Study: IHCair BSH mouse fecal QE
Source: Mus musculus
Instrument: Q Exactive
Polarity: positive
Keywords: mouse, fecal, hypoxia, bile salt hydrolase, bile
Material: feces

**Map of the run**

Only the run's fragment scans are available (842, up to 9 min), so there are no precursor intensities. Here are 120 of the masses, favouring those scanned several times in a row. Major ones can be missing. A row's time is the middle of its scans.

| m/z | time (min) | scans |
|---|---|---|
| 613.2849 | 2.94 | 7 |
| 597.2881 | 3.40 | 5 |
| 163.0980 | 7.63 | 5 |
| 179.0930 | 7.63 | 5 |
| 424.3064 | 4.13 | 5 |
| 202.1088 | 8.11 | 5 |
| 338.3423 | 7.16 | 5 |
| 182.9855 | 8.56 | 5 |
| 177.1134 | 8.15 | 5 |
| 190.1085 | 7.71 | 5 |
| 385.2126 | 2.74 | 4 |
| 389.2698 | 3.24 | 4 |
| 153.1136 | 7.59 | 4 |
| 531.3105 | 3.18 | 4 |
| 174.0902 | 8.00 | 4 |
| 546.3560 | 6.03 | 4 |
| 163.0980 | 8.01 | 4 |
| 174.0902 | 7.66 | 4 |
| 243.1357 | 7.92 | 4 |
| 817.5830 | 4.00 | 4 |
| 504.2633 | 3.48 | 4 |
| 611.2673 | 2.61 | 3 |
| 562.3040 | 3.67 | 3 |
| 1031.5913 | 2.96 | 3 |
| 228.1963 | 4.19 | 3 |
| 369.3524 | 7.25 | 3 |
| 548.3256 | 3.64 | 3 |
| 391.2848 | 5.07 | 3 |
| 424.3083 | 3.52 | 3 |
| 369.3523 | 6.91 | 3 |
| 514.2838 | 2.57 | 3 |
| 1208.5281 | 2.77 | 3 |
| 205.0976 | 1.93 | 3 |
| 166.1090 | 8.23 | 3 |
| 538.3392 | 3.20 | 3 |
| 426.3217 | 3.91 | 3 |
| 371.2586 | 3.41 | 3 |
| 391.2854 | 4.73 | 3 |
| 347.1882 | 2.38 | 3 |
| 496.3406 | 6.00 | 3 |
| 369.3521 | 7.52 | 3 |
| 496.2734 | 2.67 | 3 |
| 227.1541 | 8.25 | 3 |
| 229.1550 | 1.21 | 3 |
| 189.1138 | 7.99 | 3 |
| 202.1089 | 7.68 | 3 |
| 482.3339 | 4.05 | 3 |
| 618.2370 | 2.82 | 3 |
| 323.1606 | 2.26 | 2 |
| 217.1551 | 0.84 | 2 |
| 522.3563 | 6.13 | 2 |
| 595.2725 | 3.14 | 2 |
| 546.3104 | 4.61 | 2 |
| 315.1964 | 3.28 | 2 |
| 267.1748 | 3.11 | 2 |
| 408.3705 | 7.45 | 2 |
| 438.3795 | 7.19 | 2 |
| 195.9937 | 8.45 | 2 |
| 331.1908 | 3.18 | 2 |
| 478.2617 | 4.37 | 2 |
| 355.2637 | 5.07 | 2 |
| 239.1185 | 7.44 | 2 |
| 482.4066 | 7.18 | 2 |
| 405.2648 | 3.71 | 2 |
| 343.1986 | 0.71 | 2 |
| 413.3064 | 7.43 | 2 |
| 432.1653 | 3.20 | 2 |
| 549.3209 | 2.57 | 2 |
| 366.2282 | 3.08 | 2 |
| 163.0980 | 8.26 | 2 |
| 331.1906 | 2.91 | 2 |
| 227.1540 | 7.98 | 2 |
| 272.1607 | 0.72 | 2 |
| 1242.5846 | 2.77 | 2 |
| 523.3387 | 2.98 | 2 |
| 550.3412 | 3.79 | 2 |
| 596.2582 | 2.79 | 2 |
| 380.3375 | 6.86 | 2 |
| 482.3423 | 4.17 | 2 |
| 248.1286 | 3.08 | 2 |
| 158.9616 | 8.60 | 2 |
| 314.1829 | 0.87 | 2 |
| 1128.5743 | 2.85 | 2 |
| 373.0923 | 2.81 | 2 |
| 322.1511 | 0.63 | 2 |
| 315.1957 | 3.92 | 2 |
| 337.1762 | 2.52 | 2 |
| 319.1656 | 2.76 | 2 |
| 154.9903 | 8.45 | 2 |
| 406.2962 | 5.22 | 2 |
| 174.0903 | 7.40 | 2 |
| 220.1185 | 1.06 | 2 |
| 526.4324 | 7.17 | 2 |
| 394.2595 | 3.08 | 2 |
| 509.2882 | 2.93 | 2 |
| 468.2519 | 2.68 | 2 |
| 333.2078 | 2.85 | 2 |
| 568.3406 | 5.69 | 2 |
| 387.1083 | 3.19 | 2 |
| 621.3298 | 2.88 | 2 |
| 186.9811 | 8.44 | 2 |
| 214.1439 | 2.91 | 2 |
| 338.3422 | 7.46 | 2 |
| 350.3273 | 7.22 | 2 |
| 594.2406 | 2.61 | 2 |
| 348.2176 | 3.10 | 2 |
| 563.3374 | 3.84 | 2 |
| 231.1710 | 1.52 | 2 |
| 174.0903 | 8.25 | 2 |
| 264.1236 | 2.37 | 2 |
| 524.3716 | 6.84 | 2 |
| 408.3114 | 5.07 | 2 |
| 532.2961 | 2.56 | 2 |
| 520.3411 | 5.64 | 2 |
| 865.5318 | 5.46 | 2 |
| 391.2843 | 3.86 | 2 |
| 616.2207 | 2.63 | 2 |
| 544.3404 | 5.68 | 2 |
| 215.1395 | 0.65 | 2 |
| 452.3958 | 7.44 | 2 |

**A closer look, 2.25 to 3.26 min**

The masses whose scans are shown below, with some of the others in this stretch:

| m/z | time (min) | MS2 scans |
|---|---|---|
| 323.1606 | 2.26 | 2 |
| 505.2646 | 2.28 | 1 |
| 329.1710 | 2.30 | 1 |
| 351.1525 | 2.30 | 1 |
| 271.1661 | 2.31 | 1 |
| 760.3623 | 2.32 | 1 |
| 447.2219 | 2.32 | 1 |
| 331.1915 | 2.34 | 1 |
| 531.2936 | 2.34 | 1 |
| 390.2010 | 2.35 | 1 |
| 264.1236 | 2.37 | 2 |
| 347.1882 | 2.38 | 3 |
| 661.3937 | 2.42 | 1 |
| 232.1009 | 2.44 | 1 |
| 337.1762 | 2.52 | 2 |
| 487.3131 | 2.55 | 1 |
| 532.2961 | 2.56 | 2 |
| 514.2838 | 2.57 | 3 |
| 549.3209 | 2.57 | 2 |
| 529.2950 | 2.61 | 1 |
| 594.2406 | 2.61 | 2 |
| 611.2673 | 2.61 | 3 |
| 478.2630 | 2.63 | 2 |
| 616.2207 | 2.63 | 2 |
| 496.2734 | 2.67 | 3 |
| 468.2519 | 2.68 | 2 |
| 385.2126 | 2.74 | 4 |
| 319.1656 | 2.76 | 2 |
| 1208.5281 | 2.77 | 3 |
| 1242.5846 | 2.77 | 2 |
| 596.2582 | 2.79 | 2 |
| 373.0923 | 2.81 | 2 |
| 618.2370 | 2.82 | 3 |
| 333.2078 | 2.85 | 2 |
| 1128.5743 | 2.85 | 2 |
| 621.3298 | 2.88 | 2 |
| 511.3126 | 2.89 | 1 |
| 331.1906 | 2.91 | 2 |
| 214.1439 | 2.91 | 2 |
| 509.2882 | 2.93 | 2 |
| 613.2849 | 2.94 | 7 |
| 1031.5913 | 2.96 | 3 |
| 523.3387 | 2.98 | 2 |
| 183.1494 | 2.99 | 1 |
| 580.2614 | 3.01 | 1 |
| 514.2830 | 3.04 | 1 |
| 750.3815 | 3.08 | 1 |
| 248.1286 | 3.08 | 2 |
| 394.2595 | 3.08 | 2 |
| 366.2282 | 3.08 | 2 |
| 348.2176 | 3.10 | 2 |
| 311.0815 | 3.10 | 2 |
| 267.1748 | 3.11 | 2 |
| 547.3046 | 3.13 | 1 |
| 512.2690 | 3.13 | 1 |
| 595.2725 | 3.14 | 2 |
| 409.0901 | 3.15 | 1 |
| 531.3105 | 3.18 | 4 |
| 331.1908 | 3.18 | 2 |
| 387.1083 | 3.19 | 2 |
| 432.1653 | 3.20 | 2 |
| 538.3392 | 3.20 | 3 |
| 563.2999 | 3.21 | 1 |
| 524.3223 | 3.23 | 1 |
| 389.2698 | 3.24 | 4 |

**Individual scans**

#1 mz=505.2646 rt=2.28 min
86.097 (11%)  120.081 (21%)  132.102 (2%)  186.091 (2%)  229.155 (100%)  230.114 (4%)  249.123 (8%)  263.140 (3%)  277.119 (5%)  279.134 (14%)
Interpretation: C25H37N4O7+; most likely C25H36N4O7 as [M+H]+. No structure assigned.
Candidates for C25H36N4O7 [M+H]+, with the chance of each: CCC(C)C(NC(=O)C1CCCN1C(=O)C(Cc1ccccc1)NC(=O)C(N)CCC(=O)O)C(=O)O (in silico) 5%; CCC(C)C(NC(=O)C1CCCN1C(=O)C(CCC(=O)O)NC(=O)C(N)Cc1ccccc1)C(=O)O (in silico) 4%; CC(C)CC(NC(=O)C1CCCN1C(=O)C(CCC(=O)O)NC(=O)C(N)Cc1ccccc1)C(=O)O (in silico) 3%; CC(C)CC(NC(=O)C1CCCN1C(=O)C(Cc1ccccc1)NC(=O)C(N)CCC(=O)O)C(=O)O (in silico) 3%; not listed 85%

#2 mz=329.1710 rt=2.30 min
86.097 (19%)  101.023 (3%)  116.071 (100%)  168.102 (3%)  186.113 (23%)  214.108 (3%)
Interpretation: C15H25N2O6+; most likely C15H24N2O6 as [M+H]+. No structure assigned. Likely class: Carboxylic acids and derivatives.
Candidates for C15H24N2O6 [M+H]+, with the chance of each: CCC(C)C(NC(=O)CCC(=O)O)C(=O)N1CCCC1C(=O)O (in silico) 16%; CC(C)CC(NC(=O)CC(O)C=O)C(=O)N1CCCC1C(=O)O 5%; not listed 79%

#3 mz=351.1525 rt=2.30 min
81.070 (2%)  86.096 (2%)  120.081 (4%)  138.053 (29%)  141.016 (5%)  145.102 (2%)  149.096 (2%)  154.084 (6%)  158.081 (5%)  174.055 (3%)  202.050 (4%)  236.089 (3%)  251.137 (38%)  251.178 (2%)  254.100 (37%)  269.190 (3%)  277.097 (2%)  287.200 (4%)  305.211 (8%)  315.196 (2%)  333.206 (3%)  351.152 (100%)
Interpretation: Elutes with scan 2, and the two masses fit one molecule, C15H24N2O6, as [M+H]+ there and [M+Na]+ here. So this ion is probably C15H24N2NaO6+.

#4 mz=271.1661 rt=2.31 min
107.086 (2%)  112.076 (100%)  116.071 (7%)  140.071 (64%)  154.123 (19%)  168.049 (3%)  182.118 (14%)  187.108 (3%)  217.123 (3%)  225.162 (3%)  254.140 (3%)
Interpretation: C13H23N2O4+; most likely C13H22N2O4 as [M+H]+. No structure assigned. Likely class: Carboxylic acids and derivatives.

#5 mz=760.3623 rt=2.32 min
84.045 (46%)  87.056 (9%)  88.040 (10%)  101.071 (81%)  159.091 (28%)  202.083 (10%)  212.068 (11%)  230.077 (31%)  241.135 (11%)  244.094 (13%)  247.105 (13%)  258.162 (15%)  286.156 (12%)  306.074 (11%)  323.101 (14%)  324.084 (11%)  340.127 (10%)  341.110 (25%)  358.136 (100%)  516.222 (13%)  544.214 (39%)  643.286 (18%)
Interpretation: C34H50N9O11+; most likely C34H49N9O11 as [M+H]+. No structure assigned. Likely class: Polypeptides.
Candidates for C34H49N9O11 [M+H]+, with the chance of each: CC(C)C(NC(=O)C(NC(=O)C(Cc1c[nH]c2ccccc12)NC(=O)C(CCC(N)=O)NC(=O)C(CC(=O)O)NC(=O)C(N)CC(N)=O)C(C)C)C(=O)O (in silico) 20%; not listed 80%

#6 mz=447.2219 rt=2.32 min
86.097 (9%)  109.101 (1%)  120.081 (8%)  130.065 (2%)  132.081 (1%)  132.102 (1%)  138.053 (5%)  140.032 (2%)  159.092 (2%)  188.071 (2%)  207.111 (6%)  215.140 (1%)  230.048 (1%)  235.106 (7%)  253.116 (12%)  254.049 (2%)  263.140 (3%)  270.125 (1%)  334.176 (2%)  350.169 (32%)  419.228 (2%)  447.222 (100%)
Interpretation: Fragments: 350.169 C15H25N3NaO5+, 253.116 C10H18N2NaO4+, 120.081 C8H10N+, 86.097 C5H12N+. C20H32N4NaO6+; most likely C20H32N4O6 as [M+Na]+. No structure assigned.

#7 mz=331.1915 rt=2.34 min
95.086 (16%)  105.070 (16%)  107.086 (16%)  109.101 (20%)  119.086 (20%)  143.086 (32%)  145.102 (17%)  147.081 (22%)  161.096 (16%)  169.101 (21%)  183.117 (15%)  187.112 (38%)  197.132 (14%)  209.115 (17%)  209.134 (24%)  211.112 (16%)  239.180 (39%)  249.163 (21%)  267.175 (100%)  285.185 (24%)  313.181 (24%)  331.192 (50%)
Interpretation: The ion is C20H27O4+.

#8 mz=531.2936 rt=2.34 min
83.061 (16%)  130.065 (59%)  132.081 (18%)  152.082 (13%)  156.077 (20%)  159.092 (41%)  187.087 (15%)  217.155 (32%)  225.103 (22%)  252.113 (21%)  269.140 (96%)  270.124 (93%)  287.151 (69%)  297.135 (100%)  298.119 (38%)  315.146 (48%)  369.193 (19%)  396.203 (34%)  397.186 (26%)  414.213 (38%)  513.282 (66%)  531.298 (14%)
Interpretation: Assigned product ions: 270.124 C15H16N3O2+, 269.140 C15H17N4O+. C26H39N6O6+; most likely C26H38N6O6 as [M+H]+. No structure assigned. Likely class: Polypeptides.
Candidates for C26H38N6O6 [M+H]+, with the chance of each: CC(C)C(NC(=O)C(NC(=O)C(Cc1c[nH]c2ccccc12)NC(=O)C(N)CCC(N)=O)C(C)C)C(=O)O (in silico) 21%; not listed 79%

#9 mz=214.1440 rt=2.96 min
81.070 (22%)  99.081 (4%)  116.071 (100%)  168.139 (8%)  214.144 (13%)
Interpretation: C11H20NO3+; most likely C11H19NO3 as [M+H]+. No structure assigned. Likely class: Carboxylic acids and derivatives.
Candidates for C11H19NO3 [M+H]+, with the chance of each: 1-(4-methylpentanoyl)pyrrolidine-2-carboxylic acid, CC(C)CCC(=O)N1CCCC1C(=O)O (in silico) 10%; 1-hexanoylpyrrolidine-2-carboxylic acid, CCCCCC(=O)N1CCCC1C(=O)O 4%; not listed 86%

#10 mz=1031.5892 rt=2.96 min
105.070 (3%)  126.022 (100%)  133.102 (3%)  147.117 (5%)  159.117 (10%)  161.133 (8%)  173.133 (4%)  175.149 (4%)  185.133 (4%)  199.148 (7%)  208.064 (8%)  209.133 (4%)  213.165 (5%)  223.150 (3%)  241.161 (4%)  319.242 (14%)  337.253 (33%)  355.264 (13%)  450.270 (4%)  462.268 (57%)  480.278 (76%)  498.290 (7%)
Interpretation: Assigned product ions: 480.278 C26H42NO5S+, 462.268 C26H40NO4S+, 126.022 C2H8NO3S+. The ion is C52H91N2O14S2+. Likely class: Steroids and steroid derivatives.

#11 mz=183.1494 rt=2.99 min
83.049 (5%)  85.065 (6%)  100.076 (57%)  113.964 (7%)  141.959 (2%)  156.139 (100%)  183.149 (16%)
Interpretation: The ion is C10H19N2O+.

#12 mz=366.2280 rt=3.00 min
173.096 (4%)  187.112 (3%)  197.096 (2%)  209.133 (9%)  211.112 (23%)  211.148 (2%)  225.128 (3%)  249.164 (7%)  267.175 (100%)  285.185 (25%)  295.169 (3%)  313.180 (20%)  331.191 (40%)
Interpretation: Fragment formulas: 331.191 C20H27O4+, 285.185 C19H25O2+, 267.175 C19H23O+. C20H32NO5+; most likely C20H28O5 as [M+NH4]+. No structure assigned. Likely class: Prenol lipids.

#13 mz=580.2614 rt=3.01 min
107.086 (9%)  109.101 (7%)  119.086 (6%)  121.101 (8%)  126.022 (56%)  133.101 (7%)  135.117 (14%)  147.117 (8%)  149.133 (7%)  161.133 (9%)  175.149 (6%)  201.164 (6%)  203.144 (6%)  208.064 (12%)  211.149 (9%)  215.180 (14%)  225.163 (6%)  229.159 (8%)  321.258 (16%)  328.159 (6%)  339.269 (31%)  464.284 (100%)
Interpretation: Fragment formulas: 339.269 C24H35O+, 321.258 C24H33+, 215.180 C16H23+, 208.064 C7H14NO4S+, 135.117 C10H15+, 126.022 C2H8NO3S+. Level 3: C26H45NO9S2 | [M+H]+ | CC(CCC(=O)NCCS(=O)(=O)O)C1CCC2C3CCC4CC(OS(=O)(=O)O)CCC4(C)C3CC(O)C12C or isomer The spectrum does not separate it from CC(CCC(=O)NCCS(=O)(=O)O)C1CCC2C3C(O)CC4CC(OS(=O)(=O)O)CCC4(C)C3CCC12C.

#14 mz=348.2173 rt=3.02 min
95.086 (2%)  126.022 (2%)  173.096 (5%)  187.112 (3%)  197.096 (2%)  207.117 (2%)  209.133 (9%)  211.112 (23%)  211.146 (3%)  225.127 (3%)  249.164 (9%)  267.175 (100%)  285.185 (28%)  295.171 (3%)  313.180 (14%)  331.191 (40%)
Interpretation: C20H30NO4+; most likely C20H26O4 as [M+NH4]+. No structure assigned.
Candidates for C20H26O4 [M+NH4]+, with the chance of each: C=C(CO)c1ccc2c(c1)C(O)CC1C(C)(C(=O)O)CCCC21C 7%; 15-Hydroxy-7-oxodehydroabietic acid, CC(C)(O)c1ccc2c(c1)C(=O)CC1C(C)(C(=O)O)CCCC21C 3%; not listed 90%

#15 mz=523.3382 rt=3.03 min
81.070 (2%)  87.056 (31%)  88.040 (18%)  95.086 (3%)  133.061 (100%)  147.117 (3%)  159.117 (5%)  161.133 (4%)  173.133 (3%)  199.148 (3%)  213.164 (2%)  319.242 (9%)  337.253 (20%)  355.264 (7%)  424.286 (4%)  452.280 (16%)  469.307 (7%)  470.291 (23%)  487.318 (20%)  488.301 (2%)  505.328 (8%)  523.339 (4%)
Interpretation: C28H47N2O7+; most likely C28H46N2O7 as [M+H]+. No structure assigned. Likely class: Steroids and steroid derivatives.

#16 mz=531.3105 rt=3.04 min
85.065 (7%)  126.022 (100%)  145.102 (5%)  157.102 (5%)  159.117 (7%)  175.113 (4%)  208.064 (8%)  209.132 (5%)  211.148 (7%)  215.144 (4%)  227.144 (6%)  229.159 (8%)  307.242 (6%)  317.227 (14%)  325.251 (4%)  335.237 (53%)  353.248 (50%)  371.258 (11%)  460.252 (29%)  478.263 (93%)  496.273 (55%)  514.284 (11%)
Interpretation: Assigned ions: 478.263 C26H40NO5S+, 126.022 C2H8NO3S+. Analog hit: a known compound | CC(CCC(=O)O)C1CCC2C3C(O)CC4CC(NCCS(=O)(=O)O)CCC4(C)C3CCC12C | [M+NH4]+ | delta +13.9793 | +O -H2. That gives C26H43NO7S ([M+NH4]+). The link is tentative.

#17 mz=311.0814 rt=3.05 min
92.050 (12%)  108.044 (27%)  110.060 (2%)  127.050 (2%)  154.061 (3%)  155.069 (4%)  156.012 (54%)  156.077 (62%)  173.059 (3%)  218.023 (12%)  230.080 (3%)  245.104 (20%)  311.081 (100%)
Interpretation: [M+H]+, C12H14N4O4S, COc1cc(NS(=O)(=O)c2ccc(N)cc2)nc(OC)n1, Sulfadimethoxine [level 2]

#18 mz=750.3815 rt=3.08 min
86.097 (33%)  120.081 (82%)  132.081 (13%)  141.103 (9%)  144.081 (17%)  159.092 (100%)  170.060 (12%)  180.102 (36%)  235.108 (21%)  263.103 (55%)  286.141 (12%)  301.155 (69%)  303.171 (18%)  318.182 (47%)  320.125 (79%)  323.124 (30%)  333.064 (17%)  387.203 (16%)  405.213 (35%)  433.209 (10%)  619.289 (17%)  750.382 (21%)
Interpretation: Fragments: 318.182 C17H24N3O3+, 301.155 C17H21N2O3+, 263.103 C13H15N2O4+, 180.102 C10H14NO2+, 159.092 C10H11N2+, 120.081 C8H10N+. C38H52N7O9+; most likely C38H51N7O9 as [M+H]+. No structure assigned. Likely class: Polypeptides.

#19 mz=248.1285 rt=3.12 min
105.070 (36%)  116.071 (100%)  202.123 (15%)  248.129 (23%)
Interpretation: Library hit: O=C(O)C1CCCN1C(=O)CCc1ccccc1; C14H17NO3; [M+H]+. Regioisomers cannot be ruled out by MS2.

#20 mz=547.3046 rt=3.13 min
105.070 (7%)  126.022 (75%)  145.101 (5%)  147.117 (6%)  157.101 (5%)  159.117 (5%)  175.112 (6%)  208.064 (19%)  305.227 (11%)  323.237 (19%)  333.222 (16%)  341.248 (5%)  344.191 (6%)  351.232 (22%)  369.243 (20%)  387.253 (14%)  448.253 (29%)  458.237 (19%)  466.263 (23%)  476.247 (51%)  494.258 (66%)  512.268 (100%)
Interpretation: Tentative composition C26H47N2O8S+.

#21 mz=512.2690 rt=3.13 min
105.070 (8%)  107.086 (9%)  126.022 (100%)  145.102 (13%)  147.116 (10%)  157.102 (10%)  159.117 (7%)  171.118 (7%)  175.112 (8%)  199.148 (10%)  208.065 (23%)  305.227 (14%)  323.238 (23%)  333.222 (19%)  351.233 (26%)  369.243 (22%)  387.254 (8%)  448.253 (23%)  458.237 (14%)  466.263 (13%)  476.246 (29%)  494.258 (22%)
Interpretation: The ion is C26H42NO7S+. Likely class: Steroids and steroid derivatives.

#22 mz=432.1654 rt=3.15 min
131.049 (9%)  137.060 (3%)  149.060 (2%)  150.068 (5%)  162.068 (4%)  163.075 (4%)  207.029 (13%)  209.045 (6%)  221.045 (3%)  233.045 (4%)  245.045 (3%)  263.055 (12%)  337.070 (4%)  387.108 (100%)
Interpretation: C22H26NO8+; most likely C22H22O8 as [M+NH4]+. No structure assigned. Likely class: Coumarinolignans.
Candidates for C22H22O8 [M+NH4]+, with the chance of each: CCOc1ccc(C2Oc3c(c(OC)cc4ccc(=O)oc34)OC2CO)cc1OC 29%; CCOc1ccc(C2Oc3c(OC)cc4ccc(=O)oc4c3OC2CO)cc1OC (in silico) 9%; not listed 62%

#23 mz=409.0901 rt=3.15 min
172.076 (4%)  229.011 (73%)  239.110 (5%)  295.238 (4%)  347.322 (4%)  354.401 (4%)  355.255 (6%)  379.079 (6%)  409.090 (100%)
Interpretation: Fragment formulas: 379.079 C19H16NaO7+, 229.011 C10H6NaO5+. The ion is C20H18NaO8+. Likely class: Coumarinolignans.
Candidates for C20H18O8 [M+Na]+, with the chance of each: COc1cc(C2Oc3c(c(CO)cc4ccc(=O)oc34)OC2CO)ccc1O 5%; Cleomiscosin A, COc1cc(C2Oc3c(OC)cc4ccc(=O)oc4c3OC2CO)ccc1O 4%; Cleomiscosin B, COc1cc(C2Oc3c(c(OC)cc4ccc(=O)oc34)OC2CO)ccc1O 4%; COc1cc(C2Oc3c(CO)cc4ccc(=O)oc4c3OC2CO)ccc1O 3%; COc1cc(O)cc(C2Oc3c(c(OC)cc4ccc(=O)oc34)OC2CO)c1 3%; not listed 81%

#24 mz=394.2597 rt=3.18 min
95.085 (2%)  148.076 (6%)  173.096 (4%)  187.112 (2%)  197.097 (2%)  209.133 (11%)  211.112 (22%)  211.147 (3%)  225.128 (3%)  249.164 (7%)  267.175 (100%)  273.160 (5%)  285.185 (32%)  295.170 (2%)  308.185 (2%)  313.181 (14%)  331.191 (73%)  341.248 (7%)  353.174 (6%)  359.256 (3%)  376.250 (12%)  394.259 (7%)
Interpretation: The ion is C22H36NO5+. Likely class: Prenol lipids.

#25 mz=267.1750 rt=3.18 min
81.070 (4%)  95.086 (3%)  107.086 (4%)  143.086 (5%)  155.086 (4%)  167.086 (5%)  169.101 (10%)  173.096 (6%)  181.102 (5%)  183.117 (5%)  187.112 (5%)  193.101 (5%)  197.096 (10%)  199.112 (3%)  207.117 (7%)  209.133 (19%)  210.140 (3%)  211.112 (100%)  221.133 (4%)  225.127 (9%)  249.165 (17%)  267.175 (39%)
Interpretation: The ion is C19H23O+.

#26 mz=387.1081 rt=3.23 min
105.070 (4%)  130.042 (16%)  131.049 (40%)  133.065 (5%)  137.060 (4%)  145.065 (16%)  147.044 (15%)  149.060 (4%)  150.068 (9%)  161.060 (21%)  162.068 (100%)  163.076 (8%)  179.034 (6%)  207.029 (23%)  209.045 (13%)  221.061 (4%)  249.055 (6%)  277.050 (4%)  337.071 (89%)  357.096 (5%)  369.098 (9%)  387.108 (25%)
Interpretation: Fragments: 337.071 C19H13O6+, 131.049 C9H7O+. C20H18O8, seen as [M+H]+. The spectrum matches Cleomiscosin A, O1c2c(OC)cc3ccc(=O)oc3c2OC(CO)C1c1ccc(O)c(OC)c1 (MSI level 2). Belongs to Lignans, neolignans and related compounds / Coumarinolignans.

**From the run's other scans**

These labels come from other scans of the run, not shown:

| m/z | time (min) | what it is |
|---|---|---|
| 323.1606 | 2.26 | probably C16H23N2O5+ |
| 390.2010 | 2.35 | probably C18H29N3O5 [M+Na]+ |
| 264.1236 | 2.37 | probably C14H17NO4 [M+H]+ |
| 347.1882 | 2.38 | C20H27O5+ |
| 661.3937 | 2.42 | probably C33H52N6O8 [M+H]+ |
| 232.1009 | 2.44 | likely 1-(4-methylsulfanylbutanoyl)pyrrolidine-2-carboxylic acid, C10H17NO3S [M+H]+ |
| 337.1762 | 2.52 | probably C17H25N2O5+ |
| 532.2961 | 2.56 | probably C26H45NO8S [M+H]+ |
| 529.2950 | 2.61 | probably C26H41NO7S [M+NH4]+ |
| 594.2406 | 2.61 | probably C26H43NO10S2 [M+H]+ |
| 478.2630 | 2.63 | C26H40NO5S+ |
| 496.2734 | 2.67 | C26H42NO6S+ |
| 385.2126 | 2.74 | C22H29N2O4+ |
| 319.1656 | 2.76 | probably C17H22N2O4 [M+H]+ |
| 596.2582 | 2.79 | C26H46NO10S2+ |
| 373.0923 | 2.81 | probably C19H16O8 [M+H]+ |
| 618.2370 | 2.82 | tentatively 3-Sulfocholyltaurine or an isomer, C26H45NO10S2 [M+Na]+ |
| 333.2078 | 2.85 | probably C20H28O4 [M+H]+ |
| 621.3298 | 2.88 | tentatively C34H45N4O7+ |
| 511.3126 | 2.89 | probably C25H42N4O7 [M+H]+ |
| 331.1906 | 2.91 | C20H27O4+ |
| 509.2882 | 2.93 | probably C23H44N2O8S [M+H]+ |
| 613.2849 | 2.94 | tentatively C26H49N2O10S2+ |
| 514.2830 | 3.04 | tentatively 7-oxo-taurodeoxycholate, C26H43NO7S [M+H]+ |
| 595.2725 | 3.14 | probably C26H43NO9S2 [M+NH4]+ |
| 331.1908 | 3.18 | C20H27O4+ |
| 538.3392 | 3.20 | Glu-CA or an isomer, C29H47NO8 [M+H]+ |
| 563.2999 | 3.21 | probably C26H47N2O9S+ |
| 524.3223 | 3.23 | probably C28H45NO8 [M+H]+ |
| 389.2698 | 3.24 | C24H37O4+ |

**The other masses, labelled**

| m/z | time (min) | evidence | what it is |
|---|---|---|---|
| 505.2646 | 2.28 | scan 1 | probably C25H36N4O7 [M+H]+ |
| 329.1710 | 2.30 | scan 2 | probably C15H24N2O6 [M+H]+ |
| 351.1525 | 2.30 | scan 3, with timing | probably [M+Na]+ of the molecule that gives 329.1710 (C15H24N2O6) |
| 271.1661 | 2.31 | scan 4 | probably C13H22N2O4 [M+H]+ |
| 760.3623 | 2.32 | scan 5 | probably C34H49N9O11 [M+H]+ |
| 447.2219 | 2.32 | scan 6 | probably C20H32N4O6 [M+Na]+ |
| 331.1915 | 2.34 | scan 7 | C20H27O4+ |
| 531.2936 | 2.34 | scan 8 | probably C26H38N6O6 [M+H]+ |
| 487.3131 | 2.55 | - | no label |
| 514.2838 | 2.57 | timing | probably [M+H-H2O]+ of the molecule that gives 532.2961 (C26H45NO8S) |
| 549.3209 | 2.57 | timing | probably [M+NH4]+ of the molecule that gives 532.2961 (C26H45NO8S) |
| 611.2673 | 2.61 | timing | probably [M+NH4]+ of the molecule that gives 594.2406 (C26H43NO10S2) |
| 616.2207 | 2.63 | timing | probably [M+Na]+ of the molecule that gives 594.2406 (C26H43NO10S2) |
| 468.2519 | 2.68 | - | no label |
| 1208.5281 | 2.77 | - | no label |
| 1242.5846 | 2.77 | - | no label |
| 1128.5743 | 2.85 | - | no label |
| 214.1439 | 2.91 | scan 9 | probably C11H19NO3 [M+H]+ |
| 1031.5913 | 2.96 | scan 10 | C52H91N2O14S2+ |
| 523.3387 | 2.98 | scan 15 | probably C28H46N2O7 [M+H]+ |
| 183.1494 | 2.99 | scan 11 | C10H19N2O+ |
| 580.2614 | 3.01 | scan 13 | tentatively CC(CCC(=O)NCCS(=O)(=O)O)C1CCC2C3CCC4CC(OS(=O)(=O)O)CCC4(C)C3CC(O)C12C or an isomer, C26H45NO9S2 [M+H]+ |
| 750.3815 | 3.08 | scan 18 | probably C38H51N7O9 [M+H]+ |
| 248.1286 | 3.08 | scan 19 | putatively O=C(O)C1CCCN1C(=O)CCc1ccccc1, C14H17NO3 [M+H]+ |
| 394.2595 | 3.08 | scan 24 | C22H36NO5+ |
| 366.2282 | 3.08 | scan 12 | probably C20H28O5 [M+NH4]+ |
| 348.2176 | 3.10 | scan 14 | probably C20H26O4 [M+NH4]+ |
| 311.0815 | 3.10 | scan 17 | putatively Sulfadimethoxine, C12H14N4O4S [M+H]+, often an added standard |
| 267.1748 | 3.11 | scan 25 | C19H23O+ |
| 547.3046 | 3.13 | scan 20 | tentatively C26H47N2O8S+ |
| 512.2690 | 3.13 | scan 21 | C26H42NO7S+ |
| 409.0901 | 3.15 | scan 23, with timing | probably [M+Na]+ of the molecule that gives 387.1083 (putatively Cleomiscosin A) |
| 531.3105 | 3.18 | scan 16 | probably C26H43NO7S [M+NH4]+ |
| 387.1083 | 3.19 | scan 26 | putatively Cleomiscosin A, C20H18O8 [M+H]+ |
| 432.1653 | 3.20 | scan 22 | probably C22H22O8 [M+NH4]+ |

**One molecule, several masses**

- At 2.30 min, 2 masses probably come from one molecule, C15H24N2O6: 329.1710 [M+H]+ and 351.1525 [M+Na]+.
- At 2.56 min, 3 masses probably come from one molecule, C26H45NO8S: 532.2961 [M+H]+, 549.3209 [M+NH4]+ and 514.2838 [M+H-H2O]+.
- At 2.61 min, 3 masses probably come from one molecule, C26H43NO10S2: 594.2406 [M+H]+, 616.2207 [M+Na]+ and 611.2673 [M+NH4]+.
- At 3.19 min, 2 masses probably come from one molecule, putatively Cleomiscosin A (C20H18O8): 387.1083 [M+H]+ and 409.0901 [M+Na]+.